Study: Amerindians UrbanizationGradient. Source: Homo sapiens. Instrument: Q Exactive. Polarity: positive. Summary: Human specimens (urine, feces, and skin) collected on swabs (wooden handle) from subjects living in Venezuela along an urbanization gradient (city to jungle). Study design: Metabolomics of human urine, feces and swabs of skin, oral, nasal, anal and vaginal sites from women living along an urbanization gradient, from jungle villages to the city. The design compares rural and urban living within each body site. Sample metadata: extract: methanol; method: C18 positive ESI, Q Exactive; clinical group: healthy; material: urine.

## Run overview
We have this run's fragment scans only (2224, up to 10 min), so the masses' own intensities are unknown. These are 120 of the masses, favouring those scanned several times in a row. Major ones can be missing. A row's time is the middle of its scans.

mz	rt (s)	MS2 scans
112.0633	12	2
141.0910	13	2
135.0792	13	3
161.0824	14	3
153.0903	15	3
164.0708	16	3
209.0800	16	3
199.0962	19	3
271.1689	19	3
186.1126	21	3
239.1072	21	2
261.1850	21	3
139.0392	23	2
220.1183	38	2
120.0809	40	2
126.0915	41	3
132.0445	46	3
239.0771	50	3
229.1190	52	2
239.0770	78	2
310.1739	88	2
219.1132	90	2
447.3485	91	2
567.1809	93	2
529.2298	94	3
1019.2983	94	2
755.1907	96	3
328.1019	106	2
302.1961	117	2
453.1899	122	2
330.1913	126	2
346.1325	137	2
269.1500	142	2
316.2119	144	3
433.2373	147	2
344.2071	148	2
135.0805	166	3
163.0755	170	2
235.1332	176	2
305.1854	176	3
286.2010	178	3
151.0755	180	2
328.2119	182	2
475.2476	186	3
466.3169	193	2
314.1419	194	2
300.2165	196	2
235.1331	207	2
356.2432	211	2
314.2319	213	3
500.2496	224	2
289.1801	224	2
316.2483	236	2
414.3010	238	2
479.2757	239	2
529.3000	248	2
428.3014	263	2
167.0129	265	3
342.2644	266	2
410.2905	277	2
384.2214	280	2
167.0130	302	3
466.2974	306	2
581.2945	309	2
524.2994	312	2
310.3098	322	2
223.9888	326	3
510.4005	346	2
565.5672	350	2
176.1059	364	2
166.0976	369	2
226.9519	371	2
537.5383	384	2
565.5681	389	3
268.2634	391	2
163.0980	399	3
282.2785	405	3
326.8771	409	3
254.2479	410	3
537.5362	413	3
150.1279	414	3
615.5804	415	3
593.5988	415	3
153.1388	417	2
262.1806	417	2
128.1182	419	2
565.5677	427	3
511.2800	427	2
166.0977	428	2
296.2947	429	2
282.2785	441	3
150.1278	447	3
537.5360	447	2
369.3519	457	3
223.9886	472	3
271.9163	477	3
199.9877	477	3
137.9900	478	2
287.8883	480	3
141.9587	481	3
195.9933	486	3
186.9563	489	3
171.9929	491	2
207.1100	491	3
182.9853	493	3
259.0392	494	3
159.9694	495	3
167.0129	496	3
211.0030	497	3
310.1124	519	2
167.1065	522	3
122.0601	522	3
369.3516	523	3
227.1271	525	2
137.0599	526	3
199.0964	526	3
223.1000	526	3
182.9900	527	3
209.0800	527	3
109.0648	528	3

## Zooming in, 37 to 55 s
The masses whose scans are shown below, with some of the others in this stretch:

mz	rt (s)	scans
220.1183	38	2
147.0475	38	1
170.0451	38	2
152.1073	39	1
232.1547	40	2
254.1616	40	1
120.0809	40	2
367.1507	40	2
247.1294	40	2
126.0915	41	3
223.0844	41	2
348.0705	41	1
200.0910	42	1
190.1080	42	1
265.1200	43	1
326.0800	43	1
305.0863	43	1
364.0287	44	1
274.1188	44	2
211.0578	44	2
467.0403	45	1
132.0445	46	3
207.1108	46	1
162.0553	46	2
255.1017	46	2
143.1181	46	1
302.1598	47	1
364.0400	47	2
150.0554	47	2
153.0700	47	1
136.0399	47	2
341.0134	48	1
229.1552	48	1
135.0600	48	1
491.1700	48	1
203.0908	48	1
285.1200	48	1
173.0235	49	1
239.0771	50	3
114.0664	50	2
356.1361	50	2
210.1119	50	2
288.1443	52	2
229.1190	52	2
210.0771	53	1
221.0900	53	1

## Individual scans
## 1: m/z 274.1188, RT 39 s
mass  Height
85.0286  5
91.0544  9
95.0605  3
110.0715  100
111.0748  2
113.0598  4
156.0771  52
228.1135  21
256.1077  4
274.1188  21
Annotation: Level 2: C14H15N3O3 | [M+H]+ | O=C(Cc1ccccc1)NC(Cc1cnc[nH]1)C(=O)O.
Annotated peaks: 274.1188 C14H16N3O3+ (precursor) | 256.1077 C14H14N3O2+ (loss of H2O) | 228.1135 C13H14N3O+ (loss of CH2O2) | 156.0771 C6H10N3O2+ from *NC(Cc1cnc[nH]1)C(=O)O | 110.0715 C5H8N3+ histidine immonium | 95.0605 C5H7N2+ | 91.0544 C7H7+ benzyl/tropylium

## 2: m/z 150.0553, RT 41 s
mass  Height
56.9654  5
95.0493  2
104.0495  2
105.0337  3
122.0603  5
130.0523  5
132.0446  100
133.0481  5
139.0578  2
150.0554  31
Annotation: Ion formula C8H8NO2+; adduct and structure open. Estimated probability 1.00.
Annotated peaks: 150.0554 C8H8NO2+ (precursor) | 132.0446 C8H6NO+ (loss of H2O) | 122.0603 C7H8NO+ (loss of CO)

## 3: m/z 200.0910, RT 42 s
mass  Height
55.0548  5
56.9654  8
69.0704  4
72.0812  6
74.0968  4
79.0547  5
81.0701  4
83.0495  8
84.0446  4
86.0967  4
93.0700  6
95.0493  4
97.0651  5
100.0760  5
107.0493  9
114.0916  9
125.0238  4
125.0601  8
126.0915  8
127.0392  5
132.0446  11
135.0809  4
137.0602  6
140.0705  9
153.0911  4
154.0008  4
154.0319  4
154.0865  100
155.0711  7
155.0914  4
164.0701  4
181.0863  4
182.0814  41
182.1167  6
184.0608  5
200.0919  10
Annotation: Ion formula C9H14NO4+; adduct and structure open. Estimated probability 0.99.
Annotated peaks: 200.0919 C9H14NO4+ (precursor) | 184.0608 C8H10NO4+ (loss of CH4) | 182.0814 C9H12NO3+ (loss of H2O) | 155.0711 C8H11O3+ (loss of CH3NO) | 154.0865 C8H12NO2+ (loss of CH2O2) | 140.0705 C7H10NO2+ (loss of C2H4O2) | 137.0602 C8H9O2+ (loss of CH5NO2) | 132.0446 C8H6NO+ | 127.0392 C6H7O3+ (loss of C3H7NO) | 126.0915 C7H12NO+ (loss of C2H2O3) | 125.0601 C7H9O2+ (loss of C2H5NO2) | 125.0238 C6H5O3+ (loss of C3H9NO) | 114.0916 C6H12NO+ (loss of C3H2O3) | 107.0493 C7H7O+ (loss of C2H7NO3) | 100.0760 C5H10NO+ | 97.0651 C6H9O+ | 95.0493 C6H7O+ | 93.0700 C7H9+ | 86.0967 C5H12N+ | 84.0446 C4H6NO+ | 83.0495 C5H7O+ | 79.0547 C6H7+ | 72.0812 C4H10N+ | 55.0548 C4H7+

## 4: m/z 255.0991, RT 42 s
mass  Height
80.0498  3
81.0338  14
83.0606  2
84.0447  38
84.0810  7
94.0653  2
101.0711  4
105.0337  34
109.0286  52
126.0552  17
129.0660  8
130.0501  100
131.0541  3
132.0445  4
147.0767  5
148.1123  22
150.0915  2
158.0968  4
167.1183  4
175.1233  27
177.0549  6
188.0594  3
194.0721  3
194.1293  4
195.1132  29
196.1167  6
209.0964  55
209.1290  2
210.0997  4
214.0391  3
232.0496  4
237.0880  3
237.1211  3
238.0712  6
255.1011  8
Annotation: Ion formula C11H15N2O5+; adduct and structure open. Estimated probability 1.00.
Annotated peaks: 238.0712 C11H12NO5+ (loss of NH3) | 177.0549 C10H9O3+ (loss of CH6N2O2) | 167.1183 C9H15N2O+ (loss of C2O4) | 148.1123 C10H14N+ | 147.0767 C5H11N2O3+ | 130.0501 C5H8NO3+ | 129.0660 C5H9N2O2+ | 126.0552 C6H8NO2+ | 109.0286 C6H5O2+ | 105.0337 C7H5O+ | 84.0810 C5H10N+ | 84.0447 C4H6NO+ | 81.0338 C5H5O+

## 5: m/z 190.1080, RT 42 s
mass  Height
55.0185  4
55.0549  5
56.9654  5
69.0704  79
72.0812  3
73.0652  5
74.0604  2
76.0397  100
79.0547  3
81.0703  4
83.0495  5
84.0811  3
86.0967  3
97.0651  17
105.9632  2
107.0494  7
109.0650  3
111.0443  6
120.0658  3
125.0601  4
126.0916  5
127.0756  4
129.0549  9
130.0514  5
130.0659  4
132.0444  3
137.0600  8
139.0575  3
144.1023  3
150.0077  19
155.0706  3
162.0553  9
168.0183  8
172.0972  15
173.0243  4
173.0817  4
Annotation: Ion formula C8H16NO4+; adduct and structure open. Estimated probability 1.00.
Annotated peaks: 172.0972 C8H14NO3+ (loss of H2O) | 137.0600 C8H9O2+ (loss of 2 H2O + NH3) | 129.0549 C6H9O3+ (loss of C2H7NO) | 126.0916 C7H12NO+ (loss of CH2O2 + H2O) | 111.0443 C6H7O2+ | 107.0494 C7H7O+ | 97.0651 C6H9O+ (loss of C2H7NO3) | 83.0495 C5H7O+ | 76.0397 C2H6NO2+ | 73.0652 C4H9O+ | 69.0704 C5H9+ | 55.0549 C4H7+ | 55.0185 C3H3O+

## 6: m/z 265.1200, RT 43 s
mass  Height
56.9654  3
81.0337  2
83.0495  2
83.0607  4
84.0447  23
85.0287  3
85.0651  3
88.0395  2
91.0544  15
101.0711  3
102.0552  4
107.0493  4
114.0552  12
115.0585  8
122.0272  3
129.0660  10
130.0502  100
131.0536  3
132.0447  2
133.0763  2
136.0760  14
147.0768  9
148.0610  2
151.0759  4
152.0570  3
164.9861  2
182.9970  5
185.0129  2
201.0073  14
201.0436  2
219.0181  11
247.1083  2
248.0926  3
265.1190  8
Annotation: Best structure, with high confidence: Phenylacetylglutamine, NC(=O)CCC(NC(=O)Cc1ccccc1)C(=O)O (C13H16N2O4, [M+H]+). Estimated probability 0.92. Class: Carboxylic acids and derivatives.
Annotated peaks: 265.1190 C13H17N2O4+ (precursor) | 147.0768 C5H11N2O3+ from *NC(CCC(N)=O)C(=O)O | 136.0760 C8H10NO+ from *NC(=O)Cc1ccccc1 | 130.0502 C5H8NO3+ from *C(CCC(N)=O)C(=O)O | 129.0660 C5H9N2O2+ | 114.0552 C5H8NO2+ | 107.0493 C7H7O+ | 102.0552 C4H8NO2+ | 91.0544 C7H7+ benzyl/tropylium | 84.0447 C4H6NO+ | 83.0607 C4H7N2+
Ranked candidates for C13H16N2O4 [M+H]+: Phenylacetylglutamine, NC(=O)CCC(NC(=O)Cc1ccccc1)C(=O)O, p=0.92 | none of these, p=0.08

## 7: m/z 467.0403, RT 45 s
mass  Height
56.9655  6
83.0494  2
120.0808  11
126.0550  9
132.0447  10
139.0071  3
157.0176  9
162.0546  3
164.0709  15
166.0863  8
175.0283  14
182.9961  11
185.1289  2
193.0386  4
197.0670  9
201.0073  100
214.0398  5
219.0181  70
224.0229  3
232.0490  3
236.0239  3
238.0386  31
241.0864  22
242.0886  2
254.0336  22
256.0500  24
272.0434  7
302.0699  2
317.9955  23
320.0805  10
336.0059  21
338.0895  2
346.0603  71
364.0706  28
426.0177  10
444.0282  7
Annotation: Small ions: 126.0550 C6H8NO2+, 120.0808 C8H10N+.

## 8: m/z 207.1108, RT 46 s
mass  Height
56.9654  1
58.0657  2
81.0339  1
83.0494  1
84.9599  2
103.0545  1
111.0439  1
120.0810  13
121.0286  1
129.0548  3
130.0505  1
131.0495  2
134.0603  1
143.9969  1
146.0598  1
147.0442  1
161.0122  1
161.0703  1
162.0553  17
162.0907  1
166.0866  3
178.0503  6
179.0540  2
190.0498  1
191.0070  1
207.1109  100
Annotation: Small ions: 58.0657 C3H8N+.

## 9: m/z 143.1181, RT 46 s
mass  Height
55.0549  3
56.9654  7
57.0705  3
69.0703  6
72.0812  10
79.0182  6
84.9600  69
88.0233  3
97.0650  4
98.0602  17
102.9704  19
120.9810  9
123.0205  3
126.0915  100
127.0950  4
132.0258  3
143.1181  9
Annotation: Ion formula C7H15N2O+; adduct and structure open. Estimated probability 1.00.
Annotated peaks: 143.1181 C7H15N2O+ (precursor) | 126.0915 C7H12NO+ (loss of NH3) | 98.0602 C5H8NO+ (loss of C2H7N) | 97.0650 C6H9O+ (loss of CH6N2) | 72.0812 C4H10N+ (loss of C3H5NO) | 69.0703 C5H9+ (loss of C2H6N2O)

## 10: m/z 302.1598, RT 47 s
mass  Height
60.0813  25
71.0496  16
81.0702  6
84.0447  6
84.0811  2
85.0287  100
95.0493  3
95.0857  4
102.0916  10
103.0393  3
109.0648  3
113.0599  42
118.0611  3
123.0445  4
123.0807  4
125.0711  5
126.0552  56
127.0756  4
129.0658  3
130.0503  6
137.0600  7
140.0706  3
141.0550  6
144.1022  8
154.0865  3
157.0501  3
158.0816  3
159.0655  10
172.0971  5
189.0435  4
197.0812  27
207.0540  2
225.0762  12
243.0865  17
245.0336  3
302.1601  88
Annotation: acylcarnitine; CAR 7:2;O2; C14H23NO6; [M+H]+.
Annotated peaks: 302.1601 C14H24NO6+ (precursor) | 243.0865 C11H15O6+ (loss of C3H9N) | 225.0762 C11H13O5+ | 197.0812 C10H13O4+ | 172.0971 C8H14NO3+ | 159.0655 C7H11O4+ | 144.1022 C7H14NO2+ | 141.0550 C7H9O3+ | 137.0600 C8H9O2+ | 130.0503 C5H8NO3+ | 126.0552 C6H8NO2+ | 123.0807 C8H11O+ | 123.0445 C7H7O2+ | 113.0599 C6H9O2+ | 102.0916 C5H12NO+ | 95.0857 C7H11+ | 85.0287 C4H5O2+ | 84.0447 C4H6NO+ | 81.0702 C6H9+ | 71.0496 C4H7O+ | 60.0813 C3H10N+

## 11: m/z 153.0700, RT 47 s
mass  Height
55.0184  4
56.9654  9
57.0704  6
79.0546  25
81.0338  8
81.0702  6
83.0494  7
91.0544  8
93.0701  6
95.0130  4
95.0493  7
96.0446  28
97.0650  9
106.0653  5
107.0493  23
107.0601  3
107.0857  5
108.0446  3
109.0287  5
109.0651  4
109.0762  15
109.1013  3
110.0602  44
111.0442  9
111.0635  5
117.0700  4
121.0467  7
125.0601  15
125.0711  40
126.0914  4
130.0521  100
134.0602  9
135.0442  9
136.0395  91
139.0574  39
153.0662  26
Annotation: Small ions: 57.0704 C4H9+.

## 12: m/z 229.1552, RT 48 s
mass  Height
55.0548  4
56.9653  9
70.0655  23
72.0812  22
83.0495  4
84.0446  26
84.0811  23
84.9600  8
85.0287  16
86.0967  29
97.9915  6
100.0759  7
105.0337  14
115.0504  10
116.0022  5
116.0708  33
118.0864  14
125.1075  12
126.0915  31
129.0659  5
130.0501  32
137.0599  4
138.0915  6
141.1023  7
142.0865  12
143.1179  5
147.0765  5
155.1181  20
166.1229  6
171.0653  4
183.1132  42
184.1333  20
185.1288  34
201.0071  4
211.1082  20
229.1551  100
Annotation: Likely formula C11H20N2O3 ([M+H]+, ion C11H21N2O3+). This scan alone may not settle the call. Estimated probability 0.89.
Annotated peaks: 229.1551 C11H21N2O3+ (precursor) | 185.1288 C9H17N2O2+ (loss of C2H4O) | 184.1333 C10H18NO2+ (loss of CH3NO) | 183.1132 C9H15N2O2+ (loss of C2H6O) | 166.1229 C10H16NO+ (loss of CH5NO2) | 155.1181 C8H15N2O+ (loss of C3H6O2) | 147.0765 C5H11N2O3+ (loss of C6H10) | 143.1179 C7H15N2O+ (loss of C4H6O2) | 142.0865 C7H12NO2+ (loss of C4H9NO) | 141.1023 C7H13N2O+ (loss of C4H8O2) | 138.0915 C8H12NO+ (loss of C3H9NO2) | 137.0599 C8H9O2+ | 130.0501 C5H8NO3+ (loss of C6H13N) | 129.0659 C5H9N2O2+ | 126.0915 C7H12NO+ | 125.1075 C7H13N2+ | 118.0864 C5H12NO2+ | 116.0708 C5H10NO2+ | 115.0504 C4H7N2O2+ | 105.0337 C7H5O+ | 100.0759 C5H10NO+ | 86.0967 C5H12N+ | 85.0287 C4H5O2+ | 84.0811 C5H10N+ | 84.0446 C4H6NO+ | 83.0495 C5H7O+ | 72.0812 C4H10N+ | 70.0655 C4H8N+ | 55.0548 C4H7+
Ranked candidates for C11H20N2O3 [M+H]+: Leucylproline, CC(C)CC(N)C(=O)N1CCCC1C(=O)O, p=0.08 | H-Ile-Pro-OH, CCC(C)C(N)C(=O)N1CCCC1C(=O)O, p=0.03 | none of these, p=0.89

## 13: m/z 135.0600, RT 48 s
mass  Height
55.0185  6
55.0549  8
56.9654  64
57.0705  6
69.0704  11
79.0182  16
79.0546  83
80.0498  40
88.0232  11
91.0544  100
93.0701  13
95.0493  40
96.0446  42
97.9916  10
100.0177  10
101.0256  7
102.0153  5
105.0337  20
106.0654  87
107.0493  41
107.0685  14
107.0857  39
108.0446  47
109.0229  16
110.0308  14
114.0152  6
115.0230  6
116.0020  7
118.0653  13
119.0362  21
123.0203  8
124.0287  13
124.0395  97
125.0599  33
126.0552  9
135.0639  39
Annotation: Small ions: 57.0705 C4H9+, 55.0549 C4H7+.

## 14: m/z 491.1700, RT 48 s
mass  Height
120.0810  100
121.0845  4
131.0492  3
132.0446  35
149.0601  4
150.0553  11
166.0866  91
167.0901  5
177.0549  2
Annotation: Small ions: 120.0810 C8H10N+. Commonly read as 120.0810 (phenylalanine immonium), though other structures fit.

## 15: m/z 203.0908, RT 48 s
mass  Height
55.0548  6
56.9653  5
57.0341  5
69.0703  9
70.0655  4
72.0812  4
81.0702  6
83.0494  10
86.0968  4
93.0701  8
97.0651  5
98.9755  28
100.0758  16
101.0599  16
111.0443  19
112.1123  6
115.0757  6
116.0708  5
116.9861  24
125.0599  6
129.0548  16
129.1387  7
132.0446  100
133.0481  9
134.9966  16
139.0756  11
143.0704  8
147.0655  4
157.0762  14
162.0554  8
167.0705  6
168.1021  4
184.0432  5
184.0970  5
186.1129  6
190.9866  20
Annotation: Tentative composition C9H15O5+. This scan alone may not settle the call. Some main peaks are unassigned, so the spectrum may be mixed.

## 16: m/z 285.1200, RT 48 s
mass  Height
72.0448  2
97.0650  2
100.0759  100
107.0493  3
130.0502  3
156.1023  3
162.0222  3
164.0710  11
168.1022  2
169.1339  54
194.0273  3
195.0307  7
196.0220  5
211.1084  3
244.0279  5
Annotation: Formula candidates: C11H17N4O5+, score 0.10. Small ions: 100.0759 C5H10NO+.

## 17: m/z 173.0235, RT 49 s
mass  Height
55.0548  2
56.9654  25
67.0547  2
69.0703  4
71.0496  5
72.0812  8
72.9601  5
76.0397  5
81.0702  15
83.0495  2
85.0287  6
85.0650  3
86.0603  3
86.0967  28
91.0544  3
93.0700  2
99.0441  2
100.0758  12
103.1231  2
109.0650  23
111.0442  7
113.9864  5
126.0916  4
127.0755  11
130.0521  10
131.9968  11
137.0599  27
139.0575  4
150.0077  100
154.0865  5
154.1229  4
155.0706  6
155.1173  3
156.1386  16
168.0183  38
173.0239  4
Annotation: Small ions: 111.0442 C6H7O2+.

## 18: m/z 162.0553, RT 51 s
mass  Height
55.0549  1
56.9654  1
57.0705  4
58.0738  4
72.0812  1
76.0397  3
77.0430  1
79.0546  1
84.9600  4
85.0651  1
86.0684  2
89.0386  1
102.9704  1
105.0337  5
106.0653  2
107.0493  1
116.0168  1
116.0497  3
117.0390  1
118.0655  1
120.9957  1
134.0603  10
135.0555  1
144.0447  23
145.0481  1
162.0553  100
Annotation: Ion formula C9H8NO2+; adduct and structure open. Estimated probability 0.99.
Annotated peaks: 162.0553 C9H8NO2+ (precursor) | 144.0447 C9H6NO+ (loss of H2O) | 134.0603 C8H8NO+ (loss of CO) | 116.0497 C8H6N+ (loss of CH2O2) | 107.0493 C7H7O+ (loss of C2HNO) | 106.0653 C7H8N+ (loss of C2O2) | 105.0337 C7H5O+ (loss of C2H3NO)

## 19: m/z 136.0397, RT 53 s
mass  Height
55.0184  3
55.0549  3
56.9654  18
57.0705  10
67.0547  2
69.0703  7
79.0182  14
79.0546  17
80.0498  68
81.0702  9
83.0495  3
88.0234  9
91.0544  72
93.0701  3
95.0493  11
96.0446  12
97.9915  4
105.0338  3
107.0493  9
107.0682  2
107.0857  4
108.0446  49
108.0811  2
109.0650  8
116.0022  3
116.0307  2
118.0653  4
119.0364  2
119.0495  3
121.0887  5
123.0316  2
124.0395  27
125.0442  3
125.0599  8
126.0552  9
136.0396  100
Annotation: Ion formula C7H6NO2+; adduct and structure open.

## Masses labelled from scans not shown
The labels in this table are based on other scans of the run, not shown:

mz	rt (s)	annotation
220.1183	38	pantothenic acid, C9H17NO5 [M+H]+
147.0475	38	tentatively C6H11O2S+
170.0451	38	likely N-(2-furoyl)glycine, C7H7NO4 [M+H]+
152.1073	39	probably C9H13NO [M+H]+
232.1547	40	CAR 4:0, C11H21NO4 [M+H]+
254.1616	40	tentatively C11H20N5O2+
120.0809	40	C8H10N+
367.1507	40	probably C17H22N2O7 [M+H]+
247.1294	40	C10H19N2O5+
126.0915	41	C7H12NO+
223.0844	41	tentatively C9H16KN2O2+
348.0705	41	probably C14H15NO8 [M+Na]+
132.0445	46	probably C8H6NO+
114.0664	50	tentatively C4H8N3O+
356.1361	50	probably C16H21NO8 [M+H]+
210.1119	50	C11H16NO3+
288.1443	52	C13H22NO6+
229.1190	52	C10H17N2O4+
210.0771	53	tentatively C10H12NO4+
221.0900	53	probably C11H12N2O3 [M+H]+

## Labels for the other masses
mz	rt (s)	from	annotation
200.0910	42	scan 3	C9H14NO4+
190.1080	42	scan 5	C8H16NO4+
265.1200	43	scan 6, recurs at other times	Phenylacetylglutamine, C13H16N2O4 [M+H]+ (perhaps background, or a peak's tail)
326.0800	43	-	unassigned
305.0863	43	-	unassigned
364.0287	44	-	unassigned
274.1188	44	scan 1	putatively O=C(Cc1ccccc1)NC(Cc1cnc[nH]1)C(=O)O, C14H15N3O3 [M+H]+
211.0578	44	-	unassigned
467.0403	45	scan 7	unassigned
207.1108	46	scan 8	unassigned
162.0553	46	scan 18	C9H8NO2+
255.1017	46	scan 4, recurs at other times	C11H15N2O5+ (perhaps background, or a peak's tail)
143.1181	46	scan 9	C7H15N2O+
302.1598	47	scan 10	CAR 7:2;O2, C14H23NO6 [M+H]+
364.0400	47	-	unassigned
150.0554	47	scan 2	C8H8NO2+
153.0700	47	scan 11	unassigned
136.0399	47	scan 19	probably C7H6NO2+
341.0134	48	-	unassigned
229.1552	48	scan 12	probably C11H20N2O3 [M+H]+
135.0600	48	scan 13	unassigned
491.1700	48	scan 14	unassigned
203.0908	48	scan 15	tentatively C9H15O5+ (the spectrum may be mixed)
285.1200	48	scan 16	unassigned
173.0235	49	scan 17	unassigned
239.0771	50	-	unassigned